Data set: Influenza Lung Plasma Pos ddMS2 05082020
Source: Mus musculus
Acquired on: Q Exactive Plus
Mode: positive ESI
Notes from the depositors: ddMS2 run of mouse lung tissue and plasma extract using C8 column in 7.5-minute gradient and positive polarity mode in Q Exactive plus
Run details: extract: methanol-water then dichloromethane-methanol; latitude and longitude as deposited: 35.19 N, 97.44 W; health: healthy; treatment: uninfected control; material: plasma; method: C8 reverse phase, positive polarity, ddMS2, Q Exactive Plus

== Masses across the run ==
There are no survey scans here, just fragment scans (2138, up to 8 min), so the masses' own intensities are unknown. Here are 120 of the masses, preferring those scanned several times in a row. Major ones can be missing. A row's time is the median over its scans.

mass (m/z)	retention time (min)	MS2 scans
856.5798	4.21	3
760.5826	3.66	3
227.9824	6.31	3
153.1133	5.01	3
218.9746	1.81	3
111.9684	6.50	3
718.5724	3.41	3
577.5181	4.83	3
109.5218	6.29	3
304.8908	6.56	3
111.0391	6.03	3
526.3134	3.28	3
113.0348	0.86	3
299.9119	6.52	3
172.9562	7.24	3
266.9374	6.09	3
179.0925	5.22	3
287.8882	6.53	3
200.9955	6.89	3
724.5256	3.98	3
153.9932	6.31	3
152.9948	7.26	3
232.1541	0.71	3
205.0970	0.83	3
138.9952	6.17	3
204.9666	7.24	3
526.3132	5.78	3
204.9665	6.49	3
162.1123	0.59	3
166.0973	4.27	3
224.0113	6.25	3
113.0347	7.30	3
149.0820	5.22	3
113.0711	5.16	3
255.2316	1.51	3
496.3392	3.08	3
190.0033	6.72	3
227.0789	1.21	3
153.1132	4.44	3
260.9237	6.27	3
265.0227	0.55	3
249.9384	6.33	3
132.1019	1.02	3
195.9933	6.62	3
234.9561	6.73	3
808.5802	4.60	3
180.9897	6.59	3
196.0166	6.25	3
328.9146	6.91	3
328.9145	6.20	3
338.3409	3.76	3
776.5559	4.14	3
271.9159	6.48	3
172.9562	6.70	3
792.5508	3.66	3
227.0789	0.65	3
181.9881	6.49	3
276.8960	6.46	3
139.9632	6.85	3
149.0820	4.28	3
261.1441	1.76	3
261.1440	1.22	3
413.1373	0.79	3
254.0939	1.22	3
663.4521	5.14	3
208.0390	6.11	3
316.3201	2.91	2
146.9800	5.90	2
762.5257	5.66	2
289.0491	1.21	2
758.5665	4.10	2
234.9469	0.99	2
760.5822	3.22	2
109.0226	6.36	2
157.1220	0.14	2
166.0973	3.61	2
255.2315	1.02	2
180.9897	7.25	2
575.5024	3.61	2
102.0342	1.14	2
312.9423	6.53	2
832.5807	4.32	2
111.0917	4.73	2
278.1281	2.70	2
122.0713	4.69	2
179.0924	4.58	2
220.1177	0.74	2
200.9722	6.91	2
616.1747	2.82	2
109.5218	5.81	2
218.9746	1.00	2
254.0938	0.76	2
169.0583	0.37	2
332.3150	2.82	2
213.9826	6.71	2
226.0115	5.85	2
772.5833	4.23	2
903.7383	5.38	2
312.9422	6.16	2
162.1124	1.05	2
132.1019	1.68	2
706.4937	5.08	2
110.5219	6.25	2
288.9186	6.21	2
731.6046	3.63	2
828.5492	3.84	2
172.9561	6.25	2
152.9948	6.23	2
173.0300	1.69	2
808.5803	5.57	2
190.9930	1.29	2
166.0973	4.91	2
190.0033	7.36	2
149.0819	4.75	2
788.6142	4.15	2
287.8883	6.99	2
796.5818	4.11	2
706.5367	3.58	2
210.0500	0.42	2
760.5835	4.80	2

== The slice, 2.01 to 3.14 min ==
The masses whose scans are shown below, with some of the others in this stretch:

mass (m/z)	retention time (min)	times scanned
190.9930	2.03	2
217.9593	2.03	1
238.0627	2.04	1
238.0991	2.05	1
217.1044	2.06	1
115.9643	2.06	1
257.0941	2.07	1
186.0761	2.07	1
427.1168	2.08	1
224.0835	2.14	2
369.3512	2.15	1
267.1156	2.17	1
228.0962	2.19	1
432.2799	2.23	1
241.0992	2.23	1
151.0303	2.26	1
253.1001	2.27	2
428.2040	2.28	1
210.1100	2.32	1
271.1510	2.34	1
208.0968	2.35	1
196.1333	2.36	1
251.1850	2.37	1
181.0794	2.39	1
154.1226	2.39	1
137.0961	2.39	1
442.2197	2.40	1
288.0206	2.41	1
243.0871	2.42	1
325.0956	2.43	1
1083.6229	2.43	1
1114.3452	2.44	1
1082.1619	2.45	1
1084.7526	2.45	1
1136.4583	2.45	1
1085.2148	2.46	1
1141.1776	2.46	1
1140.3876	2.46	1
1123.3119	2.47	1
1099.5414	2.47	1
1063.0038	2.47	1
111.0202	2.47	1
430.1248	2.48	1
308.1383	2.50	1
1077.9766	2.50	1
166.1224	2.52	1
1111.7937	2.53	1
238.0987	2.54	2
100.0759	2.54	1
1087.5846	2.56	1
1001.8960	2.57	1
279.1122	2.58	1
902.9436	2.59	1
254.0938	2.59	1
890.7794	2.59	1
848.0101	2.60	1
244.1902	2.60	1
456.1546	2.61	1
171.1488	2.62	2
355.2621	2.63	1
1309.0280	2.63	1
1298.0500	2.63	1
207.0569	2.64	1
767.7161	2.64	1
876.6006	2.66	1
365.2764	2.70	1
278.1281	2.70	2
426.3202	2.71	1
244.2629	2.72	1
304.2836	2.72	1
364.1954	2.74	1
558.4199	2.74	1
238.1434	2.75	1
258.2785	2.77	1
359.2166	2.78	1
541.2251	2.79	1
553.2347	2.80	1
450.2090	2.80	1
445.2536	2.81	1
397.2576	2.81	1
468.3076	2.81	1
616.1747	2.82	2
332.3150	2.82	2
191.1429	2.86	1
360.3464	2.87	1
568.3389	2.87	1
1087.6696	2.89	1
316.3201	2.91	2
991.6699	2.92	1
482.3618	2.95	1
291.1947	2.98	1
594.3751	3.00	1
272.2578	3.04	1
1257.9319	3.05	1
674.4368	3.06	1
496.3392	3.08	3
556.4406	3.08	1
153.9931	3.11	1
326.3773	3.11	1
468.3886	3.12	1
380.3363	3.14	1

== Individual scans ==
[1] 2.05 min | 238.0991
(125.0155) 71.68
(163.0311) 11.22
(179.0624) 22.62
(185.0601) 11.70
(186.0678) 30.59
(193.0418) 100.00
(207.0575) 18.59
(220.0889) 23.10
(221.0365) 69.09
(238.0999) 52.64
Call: Likely Ketamine, CNC1(c2ccccc2Cl)CCCCC1=O (C13H16ClNO, [M+H]+). Likely class: Benzene and substituted derivatives.
Annotated peaks: 238.0999 C13H17ClNO+ precursor; 220.0889 C13H15ClN+; 207.0575 C12H12ClO+; 193.0418 C11H10ClO+; 186.0678 C9H13ClNO+; 185.0601 C9H12ClNO+•; 179.0624 C11H12Cl+; 163.0311 C10H8Cl+; 125.0155 C7H6Cl+ chlorobenzyl
Structure candidates for C13H16ClNO [M+H]+, most likely first: Ketamine, CNC1(c2ccccc2Cl)CCCCC1=O 79%; 1-(2-chlorophenyl)-2-methyliminocyclohexan-1-ol, CN=C1CCCCC1(O)c1ccccc1Cl 9%; other 12%

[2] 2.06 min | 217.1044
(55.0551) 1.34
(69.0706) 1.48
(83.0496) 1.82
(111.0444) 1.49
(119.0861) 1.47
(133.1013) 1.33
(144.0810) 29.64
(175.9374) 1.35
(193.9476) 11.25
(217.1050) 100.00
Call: Ion formula probably C8H18NaO5+. Another ion of the same compound would help confirm this.

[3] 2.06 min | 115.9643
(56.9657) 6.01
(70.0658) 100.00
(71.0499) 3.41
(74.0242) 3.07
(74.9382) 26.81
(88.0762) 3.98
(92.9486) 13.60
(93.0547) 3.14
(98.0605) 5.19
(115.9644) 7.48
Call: Probably not a sample metabolite as such: nickel adduct ion, NiC2H4NO+. This scan alone may not settle the call.

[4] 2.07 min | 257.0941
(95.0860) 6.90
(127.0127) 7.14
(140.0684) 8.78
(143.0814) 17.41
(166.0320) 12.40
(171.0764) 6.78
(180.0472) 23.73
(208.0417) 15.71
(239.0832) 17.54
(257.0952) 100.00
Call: Probably not a sample metabolite as such: iron adduct ion, FeC10H21N2O2+.

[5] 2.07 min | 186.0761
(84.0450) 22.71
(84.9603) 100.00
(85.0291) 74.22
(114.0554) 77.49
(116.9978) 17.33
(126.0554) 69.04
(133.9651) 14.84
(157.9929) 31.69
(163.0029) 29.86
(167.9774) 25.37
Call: Composition C8H12NO4+; not identified further. This scan alone may not settle the call.

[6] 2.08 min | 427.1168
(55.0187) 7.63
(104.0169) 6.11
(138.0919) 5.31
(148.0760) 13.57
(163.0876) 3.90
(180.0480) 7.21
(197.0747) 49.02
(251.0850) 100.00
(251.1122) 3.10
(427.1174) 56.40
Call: Precursor loses C6H8O6 to 251.0850. Tentative formulas, best first: C18H23N2O8S+, score 0.69. Top candidate: [M+H]+ of C18H22N2O8S. Under C18H23N2O8S+: fragments: 251.0850 C12H15N2O2S+, 197.0747 C9H13N2OS+, 180.0480 C9H10NOS+, 148.0760 C9H10NO+, 138.0919 C8H12NO+, 104.0169 C3H6NOS+, 55.0187 C3H3O+.

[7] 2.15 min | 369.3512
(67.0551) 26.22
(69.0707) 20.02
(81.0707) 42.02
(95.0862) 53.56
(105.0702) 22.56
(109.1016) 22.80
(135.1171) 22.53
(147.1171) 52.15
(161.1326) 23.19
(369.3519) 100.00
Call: The ion is best explained as C27H45+.
Annotated peaks: 369.3519 C27H45+ precursor; 161.1326 C12H17+; 147.1171 C11H15+; 135.1171 C10H15+; 109.1016 C8H13+; 105.0702 C8H9+; 95.0862 C7H11+; 81.0707 C6H9+; 69.0707 C5H9+; 67.0551 C5H7+

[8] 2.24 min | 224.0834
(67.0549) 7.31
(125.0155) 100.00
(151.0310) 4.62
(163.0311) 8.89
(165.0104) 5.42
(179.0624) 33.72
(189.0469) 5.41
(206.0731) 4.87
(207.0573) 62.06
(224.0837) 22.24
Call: [M+H]+, C12H14ClNO, NC1(c2ccccc2Cl)CCCCC1=O, Norketamine [level 2]. (Benzenoids / Benzene and substituted derivatives).
Annotated peaks: 224.0837 C12H15ClNO+ precursor; 207.0573 C12H12ClO+; 206.0731 C12H13ClN+; 189.0469 C12H10Cl+; 179.0624 C11H12Cl+; 165.0104 C9H6ClO+; 163.0311 C10H8Cl+; 151.0310 C9H8Cl+; 125.0155 C7H6Cl+ chlorobenzyl; 67.0549 C5H7+

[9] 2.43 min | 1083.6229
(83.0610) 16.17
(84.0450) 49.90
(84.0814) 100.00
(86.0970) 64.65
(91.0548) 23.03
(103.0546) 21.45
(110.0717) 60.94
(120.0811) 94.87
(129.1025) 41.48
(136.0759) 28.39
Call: Small ions: 120.0811 C8H10N+, 110.0717 C5H8N3+, 103.0546 C8H7+, 91.0548 C7H7+, 86.0970 C5H12N+, 84.0814 C5H10N+, 84.0450 C4H6NO+, 83.0610 C4H7N2+. Possible markers: 120.0811 (phenylalanine immonium), 110.0717 (histidine immonium), 91.0548 (benzyl or tropylium).

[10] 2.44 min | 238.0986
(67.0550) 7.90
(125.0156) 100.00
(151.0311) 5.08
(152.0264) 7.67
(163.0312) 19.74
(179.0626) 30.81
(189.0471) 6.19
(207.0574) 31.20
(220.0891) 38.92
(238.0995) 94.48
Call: [M+H]+ of Ketamine (C13H16ClNO); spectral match. CNC1(c2ccccc2Cl)CCCCC1=O No standard was run, so an isomer is possible. (Benzenoids > Benzene and substituted derivatives).
Annotated peaks: 238.0995 C13H17ClNO+ precursor; 220.0891 C13H15ClN+; 207.0574 C12H12ClO+; 189.0471 C12H10Cl+; 179.0626 C11H12Cl+; 163.0312 C10H8Cl+; 152.0264 C8H7ClN+; 151.0311 C9H8Cl+; 125.0156 C7H6Cl+ chlorobenzyl; 67.0550 C5H7+

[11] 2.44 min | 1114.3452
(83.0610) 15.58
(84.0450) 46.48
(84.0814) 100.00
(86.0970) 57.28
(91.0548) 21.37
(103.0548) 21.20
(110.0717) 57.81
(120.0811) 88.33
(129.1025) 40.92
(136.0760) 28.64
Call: Small ions: 120.0811 C8H10N+, 110.0717 C5H8N3+, 103.0548 C8H7+, 91.0548 C7H7+, 86.0970 C5H12N+, 84.0814 C5H10N+, 84.0450 C4H6NO+, 83.0610 C4H7N2+. Possible markers: 120.0811 (phenylalanine immonium), 110.0717 (histidine immonium), 91.0548 (benzyl or tropylium).

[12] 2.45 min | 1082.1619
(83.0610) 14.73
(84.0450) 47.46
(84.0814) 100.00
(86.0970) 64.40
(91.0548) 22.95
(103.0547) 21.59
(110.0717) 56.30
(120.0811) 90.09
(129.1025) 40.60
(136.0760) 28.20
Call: Small ions: 120.0811 C8H10N+, 110.0717 C5H8N3+, 103.0547 C8H7+, 91.0548 C7H7+, 86.0970 C5H12N+, 84.0814 C5H10N+, 84.0450 C4H6NO+, 83.0610 C4H7N2+. Possible markers: 120.0811 (phenylalanine immonium), 110.0717 (histidine immonium), 91.0548 (benzyl or tropylium).

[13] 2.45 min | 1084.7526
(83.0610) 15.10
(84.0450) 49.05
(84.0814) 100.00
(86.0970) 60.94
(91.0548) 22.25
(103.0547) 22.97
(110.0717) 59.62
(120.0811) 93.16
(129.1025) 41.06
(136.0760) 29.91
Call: Small ions: 120.0811 C8H10N+, 110.0717 C5H8N3+, 103.0547 C8H7+, 91.0548 C7H7+, 86.0970 C5H12N+, 84.0814 C5H10N+, 84.0450 C4H6NO+, 83.0610 C4H7N2+. Possible markers: 120.0811 (phenylalanine immonium), 110.0717 (histidine immonium), 91.0548 (benzyl or tropylium).

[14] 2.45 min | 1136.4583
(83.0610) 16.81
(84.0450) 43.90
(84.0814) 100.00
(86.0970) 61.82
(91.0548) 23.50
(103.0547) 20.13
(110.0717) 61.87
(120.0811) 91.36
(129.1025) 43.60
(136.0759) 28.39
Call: Small ions: 120.0811 C8H10N+, 110.0717 C5H8N3+, 103.0547 C8H7+, 91.0548 C7H7+, 86.0970 C5H12N+, 84.0814 C5H10N+, 84.0450 C4H6NO+, 83.0610 C4H7N2+. Possible markers: 120.0811 (phenylalanine immonium), 110.0717 (histidine immonium), 91.0548 (benzyl or tropylium).

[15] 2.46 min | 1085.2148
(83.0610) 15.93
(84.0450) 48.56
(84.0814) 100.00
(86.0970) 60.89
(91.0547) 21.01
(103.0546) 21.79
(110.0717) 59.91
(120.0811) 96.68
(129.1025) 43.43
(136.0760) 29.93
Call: Small ions: 120.0811 C8H10N+, 110.0717 C5H8N3+, 103.0546 C8H7+, 91.0547 C7H7+, 86.0970 C5H12N+, 84.0814 C5H10N+, 84.0450 C4H6NO+, 83.0610 C4H7N2+. Possible markers: 120.0811 (phenylalanine immonium), 110.0717 (histidine immonium), 91.0547 (benzyl or tropylium).

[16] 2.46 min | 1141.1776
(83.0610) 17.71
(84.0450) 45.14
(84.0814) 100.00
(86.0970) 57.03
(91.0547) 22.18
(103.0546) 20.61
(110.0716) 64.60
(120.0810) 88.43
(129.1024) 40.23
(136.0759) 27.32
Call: Small ions: 120.0810 C8H10N+, 110.0716 C5H8N3+, 103.0546 C8H7+, 91.0547 C7H7+, 86.0970 C5H12N+, 84.0814 C5H10N+, 84.0450 C4H6NO+, 83.0610 C4H7N2+. Possible markers: 120.0810 (phenylalanine immonium), 110.0716 (histidine immonium), 91.0547 (benzyl or tropylium).

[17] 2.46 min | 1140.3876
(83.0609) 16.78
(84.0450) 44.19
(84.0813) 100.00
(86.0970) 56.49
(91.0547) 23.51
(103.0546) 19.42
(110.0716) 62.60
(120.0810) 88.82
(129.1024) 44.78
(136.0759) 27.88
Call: Small ions: 120.0810 C8H10N+, 110.0716 C5H8N3+, 103.0546 C8H7+, 91.0547 C7H7+, 86.0970 C5H12N+, 84.0813 C5H10N+, 84.0450 C4H6NO+, 83.0609 C4H7N2+. Possible markers: 120.0810 (phenylalanine immonium), 110.0716 (histidine immonium), 91.0547 (benzyl or tropylium).

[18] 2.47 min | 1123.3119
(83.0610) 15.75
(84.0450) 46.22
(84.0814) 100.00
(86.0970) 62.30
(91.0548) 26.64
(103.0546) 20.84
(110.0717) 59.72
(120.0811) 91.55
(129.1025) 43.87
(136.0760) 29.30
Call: Small ions: 120.0811 C8H10N+, 110.0717 C5H8N3+, 103.0546 C8H7+, 91.0548 C7H7+, 86.0970 C5H12N+, 84.0814 C5H10N+, 84.0450 C4H6NO+, 83.0610 C4H7N2+. Possible markers: 120.0811 (phenylalanine immonium), 110.0717 (histidine immonium), 91.0548 (benzyl or tropylium).

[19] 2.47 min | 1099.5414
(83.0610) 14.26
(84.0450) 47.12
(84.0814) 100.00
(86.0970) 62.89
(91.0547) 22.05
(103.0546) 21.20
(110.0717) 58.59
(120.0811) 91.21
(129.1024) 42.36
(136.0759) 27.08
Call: Small ions: 120.0811 C8H10N+, 110.0717 C5H8N3+, 103.0546 C8H7+, 91.0547 C7H7+, 86.0970 C5H12N+, 84.0814 C5H10N+, 84.0450 C4H6NO+, 83.0610 C4H7N2+. Possible markers: 120.0811 (phenylalanine immonium), 110.0717 (histidine immonium), 91.0547 (benzyl or tropylium).

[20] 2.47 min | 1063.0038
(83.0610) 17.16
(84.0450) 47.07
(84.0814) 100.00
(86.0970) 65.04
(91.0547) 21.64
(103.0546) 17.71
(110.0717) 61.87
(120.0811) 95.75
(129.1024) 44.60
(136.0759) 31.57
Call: Small ions: 120.0811 C8H10N+, 110.0717 C5H8N3+, 103.0546 C8H7+, 91.0547 C7H7+, 86.0970 C5H12N+, 84.0814 C5H10N+, 84.0450 C4H6NO+, 83.0610 C4H7N2+. Possible markers: 120.0811 (phenylalanine immonium), 110.0717 (histidine immonium), 91.0547 (benzyl or tropylium).

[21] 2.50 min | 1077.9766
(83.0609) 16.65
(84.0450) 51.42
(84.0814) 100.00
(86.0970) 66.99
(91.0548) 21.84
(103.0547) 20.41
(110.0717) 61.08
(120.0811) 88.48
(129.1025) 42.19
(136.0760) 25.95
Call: Small ions: 120.0811 C8H10N+, 110.0717 C5H8N3+, 103.0547 C8H7+, 91.0548 C7H7+, 86.0970 C5H12N+, 84.0814 C5H10N+, 84.0450 C4H6NO+, 83.0609 C4H7N2+. Possible markers: 120.0811 (phenylalanine immonium), 110.0717 (histidine immonium), 91.0548 (benzyl or tropylium).

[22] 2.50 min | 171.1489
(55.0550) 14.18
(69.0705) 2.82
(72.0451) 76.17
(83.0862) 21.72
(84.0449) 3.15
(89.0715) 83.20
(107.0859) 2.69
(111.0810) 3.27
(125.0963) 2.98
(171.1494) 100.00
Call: Ion C9H19N2O+, likely [M+H]+ of C9H18N2O; structure open.
Annotated peaks: 171.1494 C9H19N2O+ precursor; 89.0715 C3H9N2O+; 83.0862 C6H11+; 72.0451 C3H6NO+; 55.0550 C4H7+
Structure candidates for C9H18N2O [M+H]+, most likely first: 3-Cyclohexyl-1,1-dimethylurea, CN(C)C(=O)NC1CCCCC1 40%; other 60%

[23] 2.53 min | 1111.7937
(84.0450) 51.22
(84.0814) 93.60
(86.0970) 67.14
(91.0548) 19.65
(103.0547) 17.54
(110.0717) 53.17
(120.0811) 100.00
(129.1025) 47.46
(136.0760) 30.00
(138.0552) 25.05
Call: Small ions: 120.0811 C8H10N+, 110.0717 C5H8N3+, 103.0547 C8H7+, 91.0548 C7H7+, 86.0970 C5H12N+, 84.0814 C5H10N+, 84.0450 C4H6NO+. Possible markers: 120.0811 (phenylalanine immonium), 110.0717 (histidine immonium), 91.0548 (benzyl or tropylium).

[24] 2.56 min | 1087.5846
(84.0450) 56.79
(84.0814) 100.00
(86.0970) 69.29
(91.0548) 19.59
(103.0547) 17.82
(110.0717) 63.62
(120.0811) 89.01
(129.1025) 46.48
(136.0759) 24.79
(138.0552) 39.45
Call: Small ions: 120.0811 C8H10N+, 110.0717 C5H8N3+, 103.0547 C8H7+, 91.0548 C7H7+, 86.0970 C5H12N+, 84.0814 C5H10N+, 84.0450 C4H6NO+. Possible markers: 120.0811 (phenylalanine immonium), 110.0717 (histidine immonium), 91.0548 (benzyl or tropylium).

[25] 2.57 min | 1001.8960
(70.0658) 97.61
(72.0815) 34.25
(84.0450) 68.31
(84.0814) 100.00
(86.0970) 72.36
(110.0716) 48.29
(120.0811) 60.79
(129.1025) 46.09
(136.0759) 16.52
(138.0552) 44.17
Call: Small ions: 120.0811 C8H10N+, 110.0716 C5H8N3+, 86.0970 C5H12N+, 84.0814 C5H10N+, 84.0450 C4H6NO+, 72.0815 C4H10N+, 70.0658 C4H8N+. Possible markers: 120.0811 (phenylalanine immonium), 110.0716 (histidine immonium), 86.0970 (leucine or isoleucine immonium).

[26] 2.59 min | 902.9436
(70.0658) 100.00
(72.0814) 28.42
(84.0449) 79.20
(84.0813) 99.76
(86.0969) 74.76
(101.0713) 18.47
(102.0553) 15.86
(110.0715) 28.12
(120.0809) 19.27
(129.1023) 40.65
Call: Small ions: 120.0809 C8H10N+, 110.0715 C5H8N3+, 102.0553 C4H8NO2+, 101.0713 C4H9N2O+, 86.0969 C5H12N+, 84.0813 C5H10N+, 84.0449 C4H6NO+, 72.0814 C4H10N+, 70.0658 C4H8N+. Possible markers: 120.0809 (phenylalanine immonium), 110.0715 (histidine immonium), 86.0969 (leucine or isoleucine immonium).

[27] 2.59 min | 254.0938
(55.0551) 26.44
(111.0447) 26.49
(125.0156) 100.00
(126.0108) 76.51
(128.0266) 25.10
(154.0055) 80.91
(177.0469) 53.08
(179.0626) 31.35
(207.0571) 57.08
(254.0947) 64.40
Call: Ion C13H17ClNO2+, likely [M+H]+ of C13H16ClNO2; structure open. Likely class: Benzene and substituted derivatives.
Annotated peaks: 254.0947 C13H17ClNO2+ precursor; 207.0571 C12H12ClO+; 179.0626 C11H12Cl+; 177.0469 C11H10Cl+; 154.0055 C7H5ClNO+; 128.0266 C6H7ClN+; 126.0108 C6H5ClN+; 125.0156 C7H6Cl+; 111.0447 C6H7O2+; 55.0551 C4H7+
Structure candidates for C13H16ClNO2 [M+H]+, most likely first: Cyclohexanone, 2-(2-chlorophenyl)-6-hydroxy-2-(methylamino), CNC1(c2ccccc2Cl)CCCC(O)C1=O 45%; 2-(2-chlorophenyl)-2-[hydroxy(methyl)amino]cyclohexan-1-one, CN(O)C1(c2ccccc2Cl)CCCCC1=O 5%; CNC1(c2ccccc2Cl)CCC(O)CC1=O 4%; 4-Hydroxyketamine, CNC1(c2ccccc2Cl)CC(O)CCC1=O 4%; other 42%

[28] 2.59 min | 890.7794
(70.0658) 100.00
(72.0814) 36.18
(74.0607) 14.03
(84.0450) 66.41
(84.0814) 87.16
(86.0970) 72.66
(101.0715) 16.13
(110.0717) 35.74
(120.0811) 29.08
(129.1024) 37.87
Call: Small ions: 120.0811 C8H10N+, 110.0717 C5H8N3+, 101.0715 C4H9N2O+, 86.0970 C5H12N+, 84.0814 C5H10N+, 84.0450 C4H6NO+, 74.0607 C3H8NO+, 72.0814 C4H10N+, 70.0658 C4H8N+. Possible markers: 120.0811 (phenylalanine immonium), 110.0717 (histidine immonium), 86.0970 (leucine or isoleucine immonium).

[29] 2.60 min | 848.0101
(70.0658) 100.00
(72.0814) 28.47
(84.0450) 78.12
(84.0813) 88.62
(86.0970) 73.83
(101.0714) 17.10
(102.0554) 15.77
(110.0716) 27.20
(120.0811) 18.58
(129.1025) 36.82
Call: Small ions: 120.0811 C8H10N+, 110.0716 C5H8N3+, 102.0554 C4H8NO2+, 101.0714 C4H9N2O+, 86.0970 C5H12N+, 84.0813 C5H10N+, 84.0450 C4H6NO+, 72.0814 C4H10N+, 70.0658 C4H8N+. Possible markers: 120.0811 (phenylalanine immonium), 110.0716 (histidine immonium), 86.0970 (leucine or isoleucine immonium).

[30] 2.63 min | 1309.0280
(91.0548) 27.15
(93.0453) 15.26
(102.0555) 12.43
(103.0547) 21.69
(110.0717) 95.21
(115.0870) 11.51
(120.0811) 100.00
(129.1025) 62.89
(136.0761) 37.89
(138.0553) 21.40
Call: Small ions: 120.0811 C8H10N+, 115.0870 C5H11N2O+, 110.0717 C5H8N3+, 103.0547 C8H7+, 102.0555 C4H8NO2+, 93.0453 C5H5N2+, 91.0548 C7H7+. Possible markers: 120.0811 (phenylalanine immonium), 110.0717 (histidine immonium), 91.0548 (benzyl or tropylium).

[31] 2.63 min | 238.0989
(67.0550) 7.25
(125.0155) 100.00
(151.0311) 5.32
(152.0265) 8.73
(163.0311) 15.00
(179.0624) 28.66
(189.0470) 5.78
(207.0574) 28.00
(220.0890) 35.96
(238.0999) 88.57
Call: C13H16ClNO, seen as [M+H]+. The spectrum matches Ketamine, CNC1(c2ccccc2Cl)CCCCC1=O (MSI level 2). Stereochemistry is not determined. (Benzenoids > Benzene and substituted derivatives).
Annotated peaks: 238.0999 C13H17ClNO+ precursor; 220.0890 C13H15ClN+; 207.0574 C12H12ClO+; 189.0470 C12H10Cl+; 179.0624 C11H12Cl+; 163.0311 C10H8Cl+; 152.0265 C8H7ClN+; 151.0311 C9H8Cl+; 125.0155 C7H6Cl+ chlorobenzyl; 67.0550 C5H7+

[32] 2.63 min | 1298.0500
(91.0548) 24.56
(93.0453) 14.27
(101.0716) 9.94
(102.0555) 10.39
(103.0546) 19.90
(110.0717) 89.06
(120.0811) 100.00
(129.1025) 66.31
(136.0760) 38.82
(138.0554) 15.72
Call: Small ions: 138.0554 C7H8NO2+, 120.0811 C8H10N+, 110.0717 C5H8N3+, 103.0546 C8H7+, 102.0555 C4H8NO2+, 101.0716 C4H9N2O+, 93.0453 C5H5N2+, 91.0548 C7H7+. Possible markers: 120.0811 (phenylalanine immonium), 110.0717 (histidine immonium), 91.0548 (benzyl or tropylium).

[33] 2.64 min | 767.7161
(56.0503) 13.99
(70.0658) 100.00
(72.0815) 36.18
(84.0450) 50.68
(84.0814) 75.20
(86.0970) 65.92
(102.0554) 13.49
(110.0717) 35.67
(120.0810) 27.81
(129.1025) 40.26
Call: Small ions: 120.0810 C8H10N+, 110.0717 C5H8N3+, 102.0554 C4H8NO2+, 86.0970 C5H12N+, 84.0814 C5H10N+, 84.0450 C4H6NO+, 72.0815 C4H10N+, 70.0658 C4H8N+, 56.0503 C3H6N+. Possible markers: 120.0810 (phenylalanine immonium), 110.0717 (histidine immonium), 86.0970 (leucine or isoleucine immonium).

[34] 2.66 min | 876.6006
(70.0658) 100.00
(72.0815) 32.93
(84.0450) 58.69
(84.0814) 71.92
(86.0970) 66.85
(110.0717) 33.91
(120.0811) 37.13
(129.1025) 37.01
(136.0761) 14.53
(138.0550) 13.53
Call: Small ions: 120.0811 C8H10N+, 110.0717 C5H8N3+, 86.0970 C5H12N+, 84.0814 C5H10N+, 84.0450 C4H6NO+, 72.0815 C4H10N+, 70.0658 C4H8N+. Possible markers: 120.0811 (phenylalanine immonium), 110.0717 (histidine immonium), 84.0814 (lysine or pipecolate immonium).

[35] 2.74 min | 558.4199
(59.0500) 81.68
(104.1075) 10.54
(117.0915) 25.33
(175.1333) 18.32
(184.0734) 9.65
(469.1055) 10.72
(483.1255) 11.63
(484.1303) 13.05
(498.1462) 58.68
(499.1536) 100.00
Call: Ion formula probably C27H60NO10+.

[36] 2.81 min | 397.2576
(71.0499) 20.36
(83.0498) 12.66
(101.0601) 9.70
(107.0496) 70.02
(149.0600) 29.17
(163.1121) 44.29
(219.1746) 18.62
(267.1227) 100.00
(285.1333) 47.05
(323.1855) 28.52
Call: [M+H]+ of C22H36O6; best candidate, uncertain: CC(C)(C)c1cc(CCC(=O)OCC(CO)(CO)CO)cc(C(C)(C)C)c1O.
Annotated peaks: 323.1855 C18H27O5+; 285.1333 C14H21O6+; 267.1227 C14H19O5+; 219.1746 C15H23O+; 163.1121 C11H15O+; 149.0600 C9H9O2+; 107.0496 C7H7O+; 101.0601 C5H9O2+; 83.0498 C5H7O+; 71.0499 C4H7O+
Structure candidates for C22H36O6 [M+H]+, most likely first: CC(C)(C)c1cc(CCC(=O)OCC(CO)(CO)CO)cc(C(C)(C)C)c1O 69%; CC(C)(C)c1cc(CCC(=O)C(O)C(CO)(CO)CO)cc(C(C)(C)C)c1O 3%; other 28%

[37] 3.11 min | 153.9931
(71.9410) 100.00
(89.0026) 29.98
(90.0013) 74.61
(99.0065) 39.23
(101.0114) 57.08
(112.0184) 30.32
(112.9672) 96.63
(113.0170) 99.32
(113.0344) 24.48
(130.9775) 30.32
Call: No confident match or formula.

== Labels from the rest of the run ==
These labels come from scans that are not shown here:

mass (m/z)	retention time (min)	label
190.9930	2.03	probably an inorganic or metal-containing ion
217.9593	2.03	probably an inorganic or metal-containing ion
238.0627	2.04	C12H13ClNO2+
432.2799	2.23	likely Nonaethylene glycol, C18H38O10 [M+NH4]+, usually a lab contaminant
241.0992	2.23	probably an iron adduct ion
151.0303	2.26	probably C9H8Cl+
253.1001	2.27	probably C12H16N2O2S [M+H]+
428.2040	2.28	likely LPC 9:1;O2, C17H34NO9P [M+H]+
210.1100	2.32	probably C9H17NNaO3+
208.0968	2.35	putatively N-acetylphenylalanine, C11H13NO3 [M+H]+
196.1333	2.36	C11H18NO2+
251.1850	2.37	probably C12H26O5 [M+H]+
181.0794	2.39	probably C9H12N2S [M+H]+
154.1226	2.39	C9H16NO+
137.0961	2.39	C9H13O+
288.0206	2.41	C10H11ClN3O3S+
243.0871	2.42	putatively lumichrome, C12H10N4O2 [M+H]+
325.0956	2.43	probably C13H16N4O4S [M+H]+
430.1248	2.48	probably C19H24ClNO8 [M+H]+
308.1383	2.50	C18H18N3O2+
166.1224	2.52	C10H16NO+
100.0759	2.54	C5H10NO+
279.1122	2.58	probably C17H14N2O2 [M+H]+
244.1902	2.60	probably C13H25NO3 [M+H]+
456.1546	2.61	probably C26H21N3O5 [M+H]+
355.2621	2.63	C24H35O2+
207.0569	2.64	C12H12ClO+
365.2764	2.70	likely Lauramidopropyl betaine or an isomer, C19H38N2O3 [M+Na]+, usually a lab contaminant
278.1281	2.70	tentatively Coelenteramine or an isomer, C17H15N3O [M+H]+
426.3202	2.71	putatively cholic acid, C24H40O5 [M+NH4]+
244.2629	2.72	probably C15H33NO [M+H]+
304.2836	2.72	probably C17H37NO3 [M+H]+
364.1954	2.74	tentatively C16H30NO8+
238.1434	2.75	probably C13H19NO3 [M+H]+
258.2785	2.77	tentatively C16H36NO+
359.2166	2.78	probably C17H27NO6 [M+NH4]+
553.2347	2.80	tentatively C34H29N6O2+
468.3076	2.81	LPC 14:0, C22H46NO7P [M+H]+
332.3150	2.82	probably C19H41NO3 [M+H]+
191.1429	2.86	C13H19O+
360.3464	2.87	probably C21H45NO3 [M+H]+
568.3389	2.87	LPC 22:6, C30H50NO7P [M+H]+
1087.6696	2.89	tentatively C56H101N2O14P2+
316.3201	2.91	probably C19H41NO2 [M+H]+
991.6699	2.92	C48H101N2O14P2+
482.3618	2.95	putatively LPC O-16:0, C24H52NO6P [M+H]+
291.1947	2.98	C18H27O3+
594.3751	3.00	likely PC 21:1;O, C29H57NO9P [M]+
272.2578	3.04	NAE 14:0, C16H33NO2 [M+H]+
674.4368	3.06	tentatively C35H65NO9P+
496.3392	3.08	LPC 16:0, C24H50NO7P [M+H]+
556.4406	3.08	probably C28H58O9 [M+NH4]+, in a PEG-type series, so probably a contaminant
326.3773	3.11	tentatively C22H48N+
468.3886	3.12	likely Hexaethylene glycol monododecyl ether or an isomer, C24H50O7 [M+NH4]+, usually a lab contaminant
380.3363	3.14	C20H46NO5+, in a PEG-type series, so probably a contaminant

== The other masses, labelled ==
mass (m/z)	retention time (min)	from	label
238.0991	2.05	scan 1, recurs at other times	likely Ketamine, C13H16ClNO [M+H]+ (perhaps background, or a peak's tail)
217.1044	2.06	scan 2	tentatively C8H18NaO5+
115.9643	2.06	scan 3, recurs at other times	probably a nickel adduct ion (perhaps background, or a peak's tail)
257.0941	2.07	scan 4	probably an iron adduct ion
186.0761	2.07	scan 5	probably C8H12NO4+
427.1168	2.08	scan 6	not assigned
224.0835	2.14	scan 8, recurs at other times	putatively Norketamine, C12H14ClNO [M+H]+ (perhaps background, or a peak's tail)
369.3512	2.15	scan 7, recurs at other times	C27H45+ (perhaps background, or a peak's tail)
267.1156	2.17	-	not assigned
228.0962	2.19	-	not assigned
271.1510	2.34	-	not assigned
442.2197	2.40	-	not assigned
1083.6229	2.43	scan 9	not assigned
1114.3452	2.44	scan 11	not assigned
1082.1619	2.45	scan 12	not assigned
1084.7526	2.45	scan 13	not assigned
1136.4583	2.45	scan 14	not assigned
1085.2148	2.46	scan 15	not assigned
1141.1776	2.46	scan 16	not assigned
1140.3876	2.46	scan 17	not assigned
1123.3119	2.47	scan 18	not assigned
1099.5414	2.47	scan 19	not assigned
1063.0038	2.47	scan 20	not assigned
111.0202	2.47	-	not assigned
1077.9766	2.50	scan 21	not assigned
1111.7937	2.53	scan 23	not assigned
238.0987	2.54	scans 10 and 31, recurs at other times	putatively Ketamine, C13H16ClNO [M+H]+ (perhaps background, or a peak's tail)
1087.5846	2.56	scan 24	not assigned
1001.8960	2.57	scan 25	not assigned
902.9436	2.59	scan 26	not assigned
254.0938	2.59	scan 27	probably C13H16ClNO2 [M+H]+
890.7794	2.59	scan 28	not assigned
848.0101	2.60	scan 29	not assigned
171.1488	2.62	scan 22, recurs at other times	probably C9H18N2O [M+H]+ (perhaps background, or a peak's tail)
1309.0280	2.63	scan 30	not assigned
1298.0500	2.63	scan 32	not assigned
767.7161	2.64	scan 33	not assigned
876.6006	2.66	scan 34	not assigned
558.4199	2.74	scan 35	tentatively C27H60NO10+
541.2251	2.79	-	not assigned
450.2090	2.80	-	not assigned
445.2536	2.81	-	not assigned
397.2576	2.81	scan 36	tentatively CC(C)(C)c1cc(CCC(=O)OCC(CO)(CO)CO)cc(C(C)(C)C)c1O, C22H36O6 [M+H]+, usually a lab contaminant
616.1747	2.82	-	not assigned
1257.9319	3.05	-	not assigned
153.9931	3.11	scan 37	not assigned